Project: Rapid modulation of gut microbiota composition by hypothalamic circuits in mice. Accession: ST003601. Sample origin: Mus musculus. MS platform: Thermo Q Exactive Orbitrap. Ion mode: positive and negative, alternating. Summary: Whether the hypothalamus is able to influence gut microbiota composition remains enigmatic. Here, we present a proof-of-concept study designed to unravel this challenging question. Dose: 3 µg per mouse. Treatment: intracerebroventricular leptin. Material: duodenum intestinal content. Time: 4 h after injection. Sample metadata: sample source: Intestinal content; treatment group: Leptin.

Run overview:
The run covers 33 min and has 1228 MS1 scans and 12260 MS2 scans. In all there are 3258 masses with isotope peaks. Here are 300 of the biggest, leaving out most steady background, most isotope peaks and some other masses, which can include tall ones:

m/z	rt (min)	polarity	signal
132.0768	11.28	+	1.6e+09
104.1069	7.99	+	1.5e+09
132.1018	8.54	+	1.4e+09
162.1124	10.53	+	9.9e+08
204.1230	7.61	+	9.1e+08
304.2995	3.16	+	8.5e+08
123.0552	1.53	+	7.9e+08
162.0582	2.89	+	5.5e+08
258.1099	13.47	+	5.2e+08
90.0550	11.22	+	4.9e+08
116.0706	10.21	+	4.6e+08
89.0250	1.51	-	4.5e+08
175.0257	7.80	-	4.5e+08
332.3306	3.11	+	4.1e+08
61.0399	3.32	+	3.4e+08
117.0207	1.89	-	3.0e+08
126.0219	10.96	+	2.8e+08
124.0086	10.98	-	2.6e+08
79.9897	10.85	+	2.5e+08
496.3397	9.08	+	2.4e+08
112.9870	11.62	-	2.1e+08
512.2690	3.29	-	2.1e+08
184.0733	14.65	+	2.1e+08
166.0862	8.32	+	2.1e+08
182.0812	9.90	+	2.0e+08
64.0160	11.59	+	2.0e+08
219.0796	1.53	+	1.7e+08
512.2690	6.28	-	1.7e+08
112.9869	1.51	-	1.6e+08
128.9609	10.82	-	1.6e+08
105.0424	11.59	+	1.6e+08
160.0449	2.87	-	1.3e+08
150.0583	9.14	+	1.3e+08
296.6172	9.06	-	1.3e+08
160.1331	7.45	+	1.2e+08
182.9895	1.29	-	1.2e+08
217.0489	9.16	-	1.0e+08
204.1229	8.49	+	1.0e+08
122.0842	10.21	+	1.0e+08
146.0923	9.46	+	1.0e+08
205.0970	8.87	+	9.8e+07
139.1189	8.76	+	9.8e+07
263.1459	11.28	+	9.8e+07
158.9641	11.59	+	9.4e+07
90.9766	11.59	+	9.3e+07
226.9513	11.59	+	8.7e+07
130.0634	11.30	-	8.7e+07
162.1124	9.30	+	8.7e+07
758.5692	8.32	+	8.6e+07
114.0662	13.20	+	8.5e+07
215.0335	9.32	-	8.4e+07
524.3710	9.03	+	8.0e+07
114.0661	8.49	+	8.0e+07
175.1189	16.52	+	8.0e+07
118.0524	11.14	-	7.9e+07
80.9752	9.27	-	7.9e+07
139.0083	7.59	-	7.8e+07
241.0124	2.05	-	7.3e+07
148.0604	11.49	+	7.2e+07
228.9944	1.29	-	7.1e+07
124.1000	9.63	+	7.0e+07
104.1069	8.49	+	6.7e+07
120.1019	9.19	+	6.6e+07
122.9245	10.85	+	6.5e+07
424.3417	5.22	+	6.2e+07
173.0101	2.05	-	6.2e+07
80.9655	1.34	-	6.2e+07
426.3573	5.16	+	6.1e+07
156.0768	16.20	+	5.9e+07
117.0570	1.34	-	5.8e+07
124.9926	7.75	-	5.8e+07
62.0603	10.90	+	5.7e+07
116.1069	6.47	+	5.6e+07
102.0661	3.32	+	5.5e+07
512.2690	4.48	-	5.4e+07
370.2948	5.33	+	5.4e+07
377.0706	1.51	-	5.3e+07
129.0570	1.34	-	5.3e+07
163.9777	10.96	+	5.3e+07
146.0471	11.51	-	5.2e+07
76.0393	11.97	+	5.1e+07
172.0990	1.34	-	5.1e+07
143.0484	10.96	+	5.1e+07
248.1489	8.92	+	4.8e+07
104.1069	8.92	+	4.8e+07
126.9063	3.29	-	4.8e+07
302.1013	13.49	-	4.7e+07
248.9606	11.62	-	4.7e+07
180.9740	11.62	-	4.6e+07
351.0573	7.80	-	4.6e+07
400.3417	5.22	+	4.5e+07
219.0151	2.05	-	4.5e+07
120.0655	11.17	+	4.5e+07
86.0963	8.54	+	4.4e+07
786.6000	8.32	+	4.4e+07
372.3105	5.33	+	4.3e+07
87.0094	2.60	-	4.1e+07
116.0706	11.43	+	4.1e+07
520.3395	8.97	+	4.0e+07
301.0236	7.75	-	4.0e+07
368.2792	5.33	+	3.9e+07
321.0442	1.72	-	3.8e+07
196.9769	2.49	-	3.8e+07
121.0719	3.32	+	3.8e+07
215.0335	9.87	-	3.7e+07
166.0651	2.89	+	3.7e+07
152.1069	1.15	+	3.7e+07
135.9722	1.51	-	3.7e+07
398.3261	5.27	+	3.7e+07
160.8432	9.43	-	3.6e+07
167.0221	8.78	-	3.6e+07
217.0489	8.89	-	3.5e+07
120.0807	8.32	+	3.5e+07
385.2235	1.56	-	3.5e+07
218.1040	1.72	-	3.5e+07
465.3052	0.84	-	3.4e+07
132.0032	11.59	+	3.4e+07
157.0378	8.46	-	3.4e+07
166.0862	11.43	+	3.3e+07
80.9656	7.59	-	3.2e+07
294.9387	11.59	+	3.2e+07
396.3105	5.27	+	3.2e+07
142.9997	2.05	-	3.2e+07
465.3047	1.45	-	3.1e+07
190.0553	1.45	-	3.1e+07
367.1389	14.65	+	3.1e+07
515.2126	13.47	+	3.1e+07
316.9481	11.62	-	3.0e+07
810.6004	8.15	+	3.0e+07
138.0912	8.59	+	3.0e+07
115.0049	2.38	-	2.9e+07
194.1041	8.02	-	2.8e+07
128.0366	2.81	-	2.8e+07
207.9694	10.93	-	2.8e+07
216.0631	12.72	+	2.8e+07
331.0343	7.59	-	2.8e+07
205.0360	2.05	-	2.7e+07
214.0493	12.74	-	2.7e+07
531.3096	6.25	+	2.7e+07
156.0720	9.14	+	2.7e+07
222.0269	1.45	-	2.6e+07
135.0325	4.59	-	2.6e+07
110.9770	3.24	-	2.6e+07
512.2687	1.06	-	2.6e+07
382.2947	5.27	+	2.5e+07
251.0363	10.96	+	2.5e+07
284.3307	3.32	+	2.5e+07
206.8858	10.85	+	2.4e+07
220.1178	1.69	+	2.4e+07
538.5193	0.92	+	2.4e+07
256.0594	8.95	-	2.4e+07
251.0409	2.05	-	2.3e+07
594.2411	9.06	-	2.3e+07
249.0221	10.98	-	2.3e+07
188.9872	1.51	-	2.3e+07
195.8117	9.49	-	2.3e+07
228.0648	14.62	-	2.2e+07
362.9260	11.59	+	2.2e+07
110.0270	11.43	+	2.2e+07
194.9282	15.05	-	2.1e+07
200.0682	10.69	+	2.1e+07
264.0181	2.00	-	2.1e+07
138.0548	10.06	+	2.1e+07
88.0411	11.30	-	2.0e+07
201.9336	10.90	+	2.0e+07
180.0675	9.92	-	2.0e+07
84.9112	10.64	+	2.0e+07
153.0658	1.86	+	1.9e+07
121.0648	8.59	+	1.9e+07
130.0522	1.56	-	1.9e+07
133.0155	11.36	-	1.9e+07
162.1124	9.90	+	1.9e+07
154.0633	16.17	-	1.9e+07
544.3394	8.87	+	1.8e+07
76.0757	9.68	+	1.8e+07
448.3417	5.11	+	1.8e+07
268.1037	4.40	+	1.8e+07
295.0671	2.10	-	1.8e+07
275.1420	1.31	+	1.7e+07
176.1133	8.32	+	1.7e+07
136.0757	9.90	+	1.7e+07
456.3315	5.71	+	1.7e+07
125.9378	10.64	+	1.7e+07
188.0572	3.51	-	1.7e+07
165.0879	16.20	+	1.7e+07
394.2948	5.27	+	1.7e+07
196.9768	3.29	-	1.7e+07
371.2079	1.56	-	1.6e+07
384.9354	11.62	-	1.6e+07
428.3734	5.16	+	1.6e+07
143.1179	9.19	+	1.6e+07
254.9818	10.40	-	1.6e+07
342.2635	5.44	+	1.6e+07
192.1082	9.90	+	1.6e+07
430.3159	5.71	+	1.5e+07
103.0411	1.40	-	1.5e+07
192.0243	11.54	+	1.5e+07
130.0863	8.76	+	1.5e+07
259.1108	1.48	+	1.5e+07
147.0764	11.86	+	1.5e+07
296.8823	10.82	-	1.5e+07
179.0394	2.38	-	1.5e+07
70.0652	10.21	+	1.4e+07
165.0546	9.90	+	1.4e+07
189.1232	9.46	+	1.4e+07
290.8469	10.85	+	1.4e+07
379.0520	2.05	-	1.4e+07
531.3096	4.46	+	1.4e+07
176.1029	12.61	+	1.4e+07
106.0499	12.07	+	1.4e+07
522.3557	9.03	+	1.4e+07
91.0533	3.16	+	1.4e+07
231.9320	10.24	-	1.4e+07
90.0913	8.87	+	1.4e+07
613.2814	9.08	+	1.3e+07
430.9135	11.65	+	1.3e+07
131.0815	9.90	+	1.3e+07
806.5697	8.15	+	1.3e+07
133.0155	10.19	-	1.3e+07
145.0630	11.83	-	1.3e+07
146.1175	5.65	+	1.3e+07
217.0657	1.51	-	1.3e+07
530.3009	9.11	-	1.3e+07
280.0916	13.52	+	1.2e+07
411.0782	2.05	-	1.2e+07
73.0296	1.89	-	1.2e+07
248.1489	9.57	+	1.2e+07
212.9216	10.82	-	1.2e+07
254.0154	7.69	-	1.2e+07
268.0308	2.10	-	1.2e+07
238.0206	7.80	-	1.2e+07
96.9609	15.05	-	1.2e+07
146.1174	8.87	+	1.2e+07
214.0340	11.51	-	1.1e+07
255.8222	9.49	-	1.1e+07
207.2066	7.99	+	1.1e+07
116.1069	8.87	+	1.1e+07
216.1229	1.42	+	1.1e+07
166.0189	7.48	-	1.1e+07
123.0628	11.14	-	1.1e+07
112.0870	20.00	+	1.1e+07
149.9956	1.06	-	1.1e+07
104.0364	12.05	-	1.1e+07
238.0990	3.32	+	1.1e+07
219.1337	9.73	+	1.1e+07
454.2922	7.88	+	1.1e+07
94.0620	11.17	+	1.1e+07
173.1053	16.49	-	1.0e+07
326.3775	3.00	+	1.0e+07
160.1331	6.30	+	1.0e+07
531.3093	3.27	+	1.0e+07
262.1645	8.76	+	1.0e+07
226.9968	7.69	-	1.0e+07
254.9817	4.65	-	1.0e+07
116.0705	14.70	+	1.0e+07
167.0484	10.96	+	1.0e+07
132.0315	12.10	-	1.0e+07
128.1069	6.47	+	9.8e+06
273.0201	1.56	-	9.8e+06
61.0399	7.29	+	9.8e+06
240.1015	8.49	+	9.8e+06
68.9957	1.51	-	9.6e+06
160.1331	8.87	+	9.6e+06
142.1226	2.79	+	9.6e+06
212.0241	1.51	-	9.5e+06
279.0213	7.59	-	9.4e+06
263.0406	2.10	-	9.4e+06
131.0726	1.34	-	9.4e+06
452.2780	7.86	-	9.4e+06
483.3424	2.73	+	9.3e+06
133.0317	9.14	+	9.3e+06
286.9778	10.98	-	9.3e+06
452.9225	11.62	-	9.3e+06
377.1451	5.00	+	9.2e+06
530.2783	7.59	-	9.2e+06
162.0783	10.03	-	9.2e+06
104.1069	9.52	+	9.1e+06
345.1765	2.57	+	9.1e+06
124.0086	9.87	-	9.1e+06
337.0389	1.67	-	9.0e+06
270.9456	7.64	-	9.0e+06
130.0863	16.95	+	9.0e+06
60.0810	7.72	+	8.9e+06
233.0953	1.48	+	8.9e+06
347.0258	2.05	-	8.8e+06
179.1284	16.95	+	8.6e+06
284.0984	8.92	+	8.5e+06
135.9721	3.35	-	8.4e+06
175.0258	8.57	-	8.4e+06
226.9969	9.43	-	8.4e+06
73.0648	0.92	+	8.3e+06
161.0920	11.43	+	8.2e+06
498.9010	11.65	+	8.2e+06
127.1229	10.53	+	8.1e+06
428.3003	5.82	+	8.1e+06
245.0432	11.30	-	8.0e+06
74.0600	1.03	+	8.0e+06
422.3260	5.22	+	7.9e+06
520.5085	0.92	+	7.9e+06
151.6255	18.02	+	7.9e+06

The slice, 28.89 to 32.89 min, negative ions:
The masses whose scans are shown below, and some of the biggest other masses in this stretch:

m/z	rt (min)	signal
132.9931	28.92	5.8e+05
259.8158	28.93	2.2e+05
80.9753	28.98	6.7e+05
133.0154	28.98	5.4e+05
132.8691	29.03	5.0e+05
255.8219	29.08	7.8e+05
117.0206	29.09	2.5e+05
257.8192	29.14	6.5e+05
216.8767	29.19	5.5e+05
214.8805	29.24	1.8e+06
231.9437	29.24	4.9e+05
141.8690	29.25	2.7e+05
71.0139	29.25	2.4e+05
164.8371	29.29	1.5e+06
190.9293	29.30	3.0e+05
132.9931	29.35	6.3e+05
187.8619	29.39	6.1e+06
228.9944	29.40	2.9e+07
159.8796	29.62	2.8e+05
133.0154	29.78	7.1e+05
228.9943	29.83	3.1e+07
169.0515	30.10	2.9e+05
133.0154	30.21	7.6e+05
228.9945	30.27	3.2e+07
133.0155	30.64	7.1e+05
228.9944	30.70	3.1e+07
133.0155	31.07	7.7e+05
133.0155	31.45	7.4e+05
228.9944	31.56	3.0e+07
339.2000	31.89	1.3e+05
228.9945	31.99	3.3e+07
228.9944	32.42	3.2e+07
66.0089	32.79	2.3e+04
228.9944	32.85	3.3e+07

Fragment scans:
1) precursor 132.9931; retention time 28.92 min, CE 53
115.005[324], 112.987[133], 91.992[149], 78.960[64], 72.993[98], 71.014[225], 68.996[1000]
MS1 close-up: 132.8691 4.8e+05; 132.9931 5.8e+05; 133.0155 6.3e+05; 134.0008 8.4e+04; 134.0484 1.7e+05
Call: Fragments with one fitting formula: 71.014 C3H3O2-. The spectrum may be mixed.

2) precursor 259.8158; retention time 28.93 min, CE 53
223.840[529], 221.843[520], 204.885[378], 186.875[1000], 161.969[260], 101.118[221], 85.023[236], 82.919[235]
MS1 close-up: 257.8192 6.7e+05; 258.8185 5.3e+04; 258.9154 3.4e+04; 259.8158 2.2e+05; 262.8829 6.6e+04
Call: Likely inorganic or metal-containing ion. Estimated probability 0.80.

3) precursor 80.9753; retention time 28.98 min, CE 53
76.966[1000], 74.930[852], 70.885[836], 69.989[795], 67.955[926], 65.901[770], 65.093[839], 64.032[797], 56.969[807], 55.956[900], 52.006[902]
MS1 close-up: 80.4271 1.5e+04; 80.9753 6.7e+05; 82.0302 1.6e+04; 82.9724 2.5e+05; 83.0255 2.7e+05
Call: Likely inorganic or metal-containing ion. Estimated probability 0.65.

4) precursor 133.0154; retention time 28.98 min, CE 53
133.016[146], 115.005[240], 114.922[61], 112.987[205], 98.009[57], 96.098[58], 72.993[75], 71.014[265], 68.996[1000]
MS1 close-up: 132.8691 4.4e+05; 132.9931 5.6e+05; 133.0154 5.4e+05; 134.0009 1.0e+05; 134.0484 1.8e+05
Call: Tentative composition C5HN4O-. A better scan would help confirm this. Much of the strong signal is not assigned to this ion. The spectrum may be mixed.

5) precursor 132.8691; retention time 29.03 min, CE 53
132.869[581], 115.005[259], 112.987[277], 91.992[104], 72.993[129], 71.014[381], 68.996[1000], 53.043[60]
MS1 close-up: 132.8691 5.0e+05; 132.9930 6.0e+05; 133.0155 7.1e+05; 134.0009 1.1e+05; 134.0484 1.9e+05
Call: Not annotated. The spectrum may be mixed.

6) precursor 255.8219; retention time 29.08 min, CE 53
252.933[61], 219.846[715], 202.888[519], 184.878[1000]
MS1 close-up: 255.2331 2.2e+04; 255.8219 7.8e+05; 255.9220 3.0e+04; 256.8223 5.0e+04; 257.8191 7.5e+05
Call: Likely inorganic or metal-containing ion. Estimated probability 0.80.

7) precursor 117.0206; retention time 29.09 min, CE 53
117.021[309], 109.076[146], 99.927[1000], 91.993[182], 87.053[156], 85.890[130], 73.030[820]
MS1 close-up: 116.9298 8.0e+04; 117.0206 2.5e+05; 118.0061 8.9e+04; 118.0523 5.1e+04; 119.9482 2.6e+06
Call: Neutral losses: CO2 to 73.030. Fragments with one fitting formula: 73.030 C3H5O2-.

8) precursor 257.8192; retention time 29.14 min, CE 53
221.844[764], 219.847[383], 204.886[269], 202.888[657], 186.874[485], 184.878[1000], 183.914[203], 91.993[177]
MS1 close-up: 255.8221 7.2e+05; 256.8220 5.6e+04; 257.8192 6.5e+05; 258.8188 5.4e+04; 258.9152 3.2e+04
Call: Likely inorganic or metal-containing ion. Estimated probability 0.80.

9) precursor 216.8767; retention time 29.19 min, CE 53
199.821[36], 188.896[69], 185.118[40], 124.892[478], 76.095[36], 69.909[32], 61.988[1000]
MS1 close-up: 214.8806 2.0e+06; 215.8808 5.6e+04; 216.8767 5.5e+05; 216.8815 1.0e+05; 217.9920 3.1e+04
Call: Likely inorganic or metal-containing ion. Estimated probability 0.80.

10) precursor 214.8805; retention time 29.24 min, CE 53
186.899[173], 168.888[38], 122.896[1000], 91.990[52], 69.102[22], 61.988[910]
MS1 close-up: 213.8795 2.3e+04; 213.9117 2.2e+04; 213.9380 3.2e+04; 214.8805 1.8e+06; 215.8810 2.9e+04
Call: Likely inorganic or metal-containing ion. Estimated probability 0.80.

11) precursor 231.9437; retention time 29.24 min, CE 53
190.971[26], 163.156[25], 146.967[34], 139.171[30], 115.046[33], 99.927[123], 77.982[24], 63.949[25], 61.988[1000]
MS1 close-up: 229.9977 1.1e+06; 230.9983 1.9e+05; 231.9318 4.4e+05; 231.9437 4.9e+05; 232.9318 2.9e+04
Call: Likely inorganic or metal-containing ion. A better scan would help confirm this. Estimated probability 0.78.

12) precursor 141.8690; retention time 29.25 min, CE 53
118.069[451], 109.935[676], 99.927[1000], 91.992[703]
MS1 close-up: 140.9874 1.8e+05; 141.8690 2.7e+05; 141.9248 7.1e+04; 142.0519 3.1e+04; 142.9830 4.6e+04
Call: Likely inorganic or metal-containing ion. A better scan would help confirm this. Estimated probability 0.78.

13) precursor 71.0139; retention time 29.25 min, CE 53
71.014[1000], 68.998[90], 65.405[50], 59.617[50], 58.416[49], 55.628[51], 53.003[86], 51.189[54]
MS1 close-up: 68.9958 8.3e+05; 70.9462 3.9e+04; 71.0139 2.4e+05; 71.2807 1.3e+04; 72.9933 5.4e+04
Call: C3H3O2-; most likely C3H4O2 as [M-H]-. No structure assigned.

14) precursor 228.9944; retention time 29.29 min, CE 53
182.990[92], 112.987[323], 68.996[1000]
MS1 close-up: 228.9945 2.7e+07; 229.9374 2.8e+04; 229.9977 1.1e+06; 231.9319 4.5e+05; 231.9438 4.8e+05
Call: Ion formula C4H3F6O4-; adduct and structure open. Estimated probability 0.99. Likely class: Organooxygen compounds.
Peaks:
182.990 C3HF6O2-
68.996 CF3-

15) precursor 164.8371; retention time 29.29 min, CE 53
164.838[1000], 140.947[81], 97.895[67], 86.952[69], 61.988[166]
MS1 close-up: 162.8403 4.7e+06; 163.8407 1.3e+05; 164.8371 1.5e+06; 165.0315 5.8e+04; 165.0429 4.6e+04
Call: Likely inorganic or metal-containing ion. Estimated probability 0.65.

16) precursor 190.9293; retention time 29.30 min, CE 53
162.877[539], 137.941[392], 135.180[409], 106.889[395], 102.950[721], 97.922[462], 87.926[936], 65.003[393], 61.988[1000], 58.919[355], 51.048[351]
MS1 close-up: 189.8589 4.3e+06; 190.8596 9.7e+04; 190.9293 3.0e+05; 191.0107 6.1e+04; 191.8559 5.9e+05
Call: Likely inorganic or metal-containing ion. Estimated probability 0.65.

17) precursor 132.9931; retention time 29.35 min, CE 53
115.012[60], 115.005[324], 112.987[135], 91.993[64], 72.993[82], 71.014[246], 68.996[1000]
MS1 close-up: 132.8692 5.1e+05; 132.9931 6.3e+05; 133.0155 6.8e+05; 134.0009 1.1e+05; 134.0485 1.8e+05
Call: Fragments with one fitting formula: 71.014 C3H3O2-. The spectrum may be mixed.

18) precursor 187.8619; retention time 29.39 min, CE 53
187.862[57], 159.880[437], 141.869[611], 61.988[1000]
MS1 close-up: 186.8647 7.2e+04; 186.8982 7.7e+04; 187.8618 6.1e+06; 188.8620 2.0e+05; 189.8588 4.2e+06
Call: Likely inorganic or metal-containing ion. Estimated probability 0.80.

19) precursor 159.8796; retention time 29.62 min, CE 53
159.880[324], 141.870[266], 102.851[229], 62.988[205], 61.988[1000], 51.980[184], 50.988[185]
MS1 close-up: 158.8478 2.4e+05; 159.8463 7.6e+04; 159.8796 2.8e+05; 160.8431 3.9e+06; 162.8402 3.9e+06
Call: Likely inorganic or metal-containing ion. Estimated probability 0.65.

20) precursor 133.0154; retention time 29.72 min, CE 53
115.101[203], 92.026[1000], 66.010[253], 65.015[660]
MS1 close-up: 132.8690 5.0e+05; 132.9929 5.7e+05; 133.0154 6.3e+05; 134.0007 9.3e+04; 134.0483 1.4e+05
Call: Tentative composition C5HN4O-. Much of the strong signal is not assigned to this ion. The spectrum may be mixed.

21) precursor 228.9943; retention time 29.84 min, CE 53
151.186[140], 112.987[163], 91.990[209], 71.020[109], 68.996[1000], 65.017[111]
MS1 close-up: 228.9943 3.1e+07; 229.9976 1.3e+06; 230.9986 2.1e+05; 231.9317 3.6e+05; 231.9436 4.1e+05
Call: Ion formula C4H3F6O4-; adduct and structure open. Estimated probability 0.97. Likely class: Organooxygen compounds. A better scan would help confirm this.
Peaks:
68.996 CF3-

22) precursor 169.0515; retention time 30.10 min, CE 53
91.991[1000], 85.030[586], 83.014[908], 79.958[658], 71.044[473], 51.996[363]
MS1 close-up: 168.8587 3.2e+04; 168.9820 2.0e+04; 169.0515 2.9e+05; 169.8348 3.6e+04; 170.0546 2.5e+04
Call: Tentative composition C8H9O4-. Estimated probability 0.85.
Peaks:
85.030 C4H5O2-
83.014 C4H3O2-
51.996 C3O-•

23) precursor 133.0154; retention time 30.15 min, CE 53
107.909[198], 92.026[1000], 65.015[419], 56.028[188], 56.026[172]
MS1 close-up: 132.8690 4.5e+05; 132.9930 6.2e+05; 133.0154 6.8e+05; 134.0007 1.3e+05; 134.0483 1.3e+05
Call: Tentative composition C5HN4O-. A better scan would help confirm this. Much of the strong signal is not assigned to this ion. The spectrum may be mixed.

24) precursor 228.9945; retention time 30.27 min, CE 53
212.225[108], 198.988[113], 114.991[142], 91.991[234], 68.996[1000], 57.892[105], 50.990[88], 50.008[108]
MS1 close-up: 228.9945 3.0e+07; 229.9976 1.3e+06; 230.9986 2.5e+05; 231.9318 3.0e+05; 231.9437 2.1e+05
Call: Ion formula C4H3F6O4-; adduct and structure open. Estimated probability 0.97. Likely class: Organooxygen compounds. A better scan would help confirm this.
Peaks:
68.996 CF3-

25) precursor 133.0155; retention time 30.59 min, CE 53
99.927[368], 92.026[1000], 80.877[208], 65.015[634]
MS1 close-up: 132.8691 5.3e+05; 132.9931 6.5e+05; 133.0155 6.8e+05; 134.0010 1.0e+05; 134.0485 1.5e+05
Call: Tentative composition C5HN4O-. Much of the strong signal is not assigned to this ion. The spectrum may be mixed.

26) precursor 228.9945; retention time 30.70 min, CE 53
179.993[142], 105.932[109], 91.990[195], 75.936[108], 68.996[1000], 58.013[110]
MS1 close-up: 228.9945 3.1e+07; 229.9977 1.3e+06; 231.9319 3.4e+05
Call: Tentative composition C4H3F6O4-. A better scan would help confirm this. Estimated probability 0.81.
Peaks:
68.996 CF3-

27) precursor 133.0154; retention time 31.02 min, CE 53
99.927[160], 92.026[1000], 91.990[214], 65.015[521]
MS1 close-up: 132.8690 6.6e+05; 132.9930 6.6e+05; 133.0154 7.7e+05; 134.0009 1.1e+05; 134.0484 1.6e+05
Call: Tentative composition C5HN4O-. Much of the strong signal is not assigned to this ion. The spectrum may be mixed.

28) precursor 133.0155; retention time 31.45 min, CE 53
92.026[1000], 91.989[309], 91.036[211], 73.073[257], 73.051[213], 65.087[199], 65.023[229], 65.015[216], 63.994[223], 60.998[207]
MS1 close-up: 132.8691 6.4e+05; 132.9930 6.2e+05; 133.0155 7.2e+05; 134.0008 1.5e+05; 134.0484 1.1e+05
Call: Tentative composition C5HN4O-. A better scan would help confirm this. Much of the strong signal is not assigned to this ion. The spectrum may be mixed.

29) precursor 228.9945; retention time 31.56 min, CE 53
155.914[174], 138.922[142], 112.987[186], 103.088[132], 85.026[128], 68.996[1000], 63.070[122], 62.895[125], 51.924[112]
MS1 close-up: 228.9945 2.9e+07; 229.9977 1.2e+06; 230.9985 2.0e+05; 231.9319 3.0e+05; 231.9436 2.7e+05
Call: Ion formula C4H3F6O4-; adduct and structure open. A better scan would help confirm this.

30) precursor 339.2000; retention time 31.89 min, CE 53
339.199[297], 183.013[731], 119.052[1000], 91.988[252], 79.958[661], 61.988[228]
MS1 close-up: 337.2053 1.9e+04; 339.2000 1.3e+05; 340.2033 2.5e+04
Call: Tentative composition C19H31O3S-.

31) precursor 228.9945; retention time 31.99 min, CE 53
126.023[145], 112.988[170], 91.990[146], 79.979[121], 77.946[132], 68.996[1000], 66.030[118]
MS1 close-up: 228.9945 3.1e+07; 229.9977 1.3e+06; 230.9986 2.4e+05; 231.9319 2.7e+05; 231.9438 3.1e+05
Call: Ion formula C4H3F6O4-; adduct and structure open. Estimated probability 0.96. Likely class: Organooxygen compounds. A better scan would help confirm this.
Peaks:
68.996 CF3-

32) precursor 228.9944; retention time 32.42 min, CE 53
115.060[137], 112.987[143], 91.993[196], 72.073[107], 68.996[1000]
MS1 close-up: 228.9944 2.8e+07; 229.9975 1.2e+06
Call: Ion formula C4H3F6O4-; adduct and structure open. Estimated probability 0.97. Likely class: Organooxygen compounds. A better scan would help confirm this.
Peaks:
68.996 CF3-

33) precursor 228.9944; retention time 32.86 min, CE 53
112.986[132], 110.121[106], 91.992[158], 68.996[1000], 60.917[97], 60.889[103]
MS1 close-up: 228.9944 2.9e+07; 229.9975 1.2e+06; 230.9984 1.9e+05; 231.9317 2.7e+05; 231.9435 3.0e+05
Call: Ion formula C4H3F6O4-; adduct and structure open. Estimated probability 0.97. Likely class: Organooxygen compounds. A better scan would help confirm this.
Peaks:
112.986 C2F3O2-
68.996 CF3-

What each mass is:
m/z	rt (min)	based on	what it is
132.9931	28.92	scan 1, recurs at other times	not assigned (perhaps background, or a peak's tail)
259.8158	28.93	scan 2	probably an inorganic or metal-containing ion
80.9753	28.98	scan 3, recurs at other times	probably an inorganic or metal-containing ion (perhaps background, or a peak's tail)
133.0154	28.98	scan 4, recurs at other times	tentatively C5HN4O- (the spectrum may be mixed) (perhaps background, or a peak's tail)
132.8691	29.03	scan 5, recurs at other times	not assigned (perhaps background, or a peak's tail)
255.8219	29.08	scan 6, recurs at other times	probably an inorganic or metal-containing ion (perhaps background, or a peak's tail)
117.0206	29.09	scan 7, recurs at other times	not assigned (perhaps background, or a peak's tail)
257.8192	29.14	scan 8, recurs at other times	probably an inorganic or metal-containing ion (perhaps background, or a peak's tail)
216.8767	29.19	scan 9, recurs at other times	probably an inorganic or metal-containing ion (perhaps background, or a peak's tail)
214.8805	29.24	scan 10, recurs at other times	probably an inorganic or metal-containing ion (perhaps background, or a peak's tail)
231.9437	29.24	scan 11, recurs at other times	probably an inorganic or metal-containing ion (perhaps background, or a peak's tail)
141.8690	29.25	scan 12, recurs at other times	probably an inorganic or metal-containing ion (perhaps background, or a peak's tail)
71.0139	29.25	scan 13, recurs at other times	probably C3H4O2 [M-H]- (perhaps background, or a peak's tail)
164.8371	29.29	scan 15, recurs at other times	probably an inorganic or metal-containing ion (perhaps background, or a peak's tail)
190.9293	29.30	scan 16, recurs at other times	probably an inorganic or metal-containing ion (perhaps background, or a peak's tail)
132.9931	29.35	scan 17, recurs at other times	not assigned (perhaps background, or a peak's tail)
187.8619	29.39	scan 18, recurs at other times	probably an inorganic or metal-containing ion (perhaps background, or a peak's tail)
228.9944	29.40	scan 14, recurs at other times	C4H3F6O4- (perhaps background, or a peak's tail)
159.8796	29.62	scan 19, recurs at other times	probably an inorganic or metal-containing ion (perhaps background, or a peak's tail)
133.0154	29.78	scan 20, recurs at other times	tentatively C5HN4O- (the spectrum may be mixed) (perhaps background, or a peak's tail)
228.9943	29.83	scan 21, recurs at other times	probably C4H3F6O4- (perhaps background, or a peak's tail)
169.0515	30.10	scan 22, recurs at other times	tentatively C8H9O4- (perhaps background, or a peak's tail)
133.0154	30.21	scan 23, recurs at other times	tentatively C5HN4O- (the spectrum may be mixed) (perhaps background, or a peak's tail)
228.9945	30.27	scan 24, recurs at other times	probably C4H3F6O4- (perhaps background, or a peak's tail)
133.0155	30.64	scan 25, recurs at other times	tentatively C5HN4O- (the spectrum may be mixed) (perhaps background, or a peak's tail)
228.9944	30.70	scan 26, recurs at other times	tentatively C4H3F6O4- (perhaps background, or a peak's tail)
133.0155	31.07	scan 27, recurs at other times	tentatively C5HN4O- (the spectrum may be mixed) (perhaps background, or a peak's tail)
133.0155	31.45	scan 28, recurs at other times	tentatively C5HN4O- (the spectrum may be mixed) (perhaps background, or a peak's tail)
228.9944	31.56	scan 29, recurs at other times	probably C4H3F6O4- (perhaps background, or a peak's tail)
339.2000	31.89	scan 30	tentatively C19H31O3S-
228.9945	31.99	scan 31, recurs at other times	probably C4H3F6O4- (perhaps background, or a peak's tail)
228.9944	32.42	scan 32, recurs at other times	probably C4H3F6O4- (perhaps background, or a peak's tail)
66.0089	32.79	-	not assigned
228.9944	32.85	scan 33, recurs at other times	probably C4H3F6O4- (perhaps background, or a peak's tail)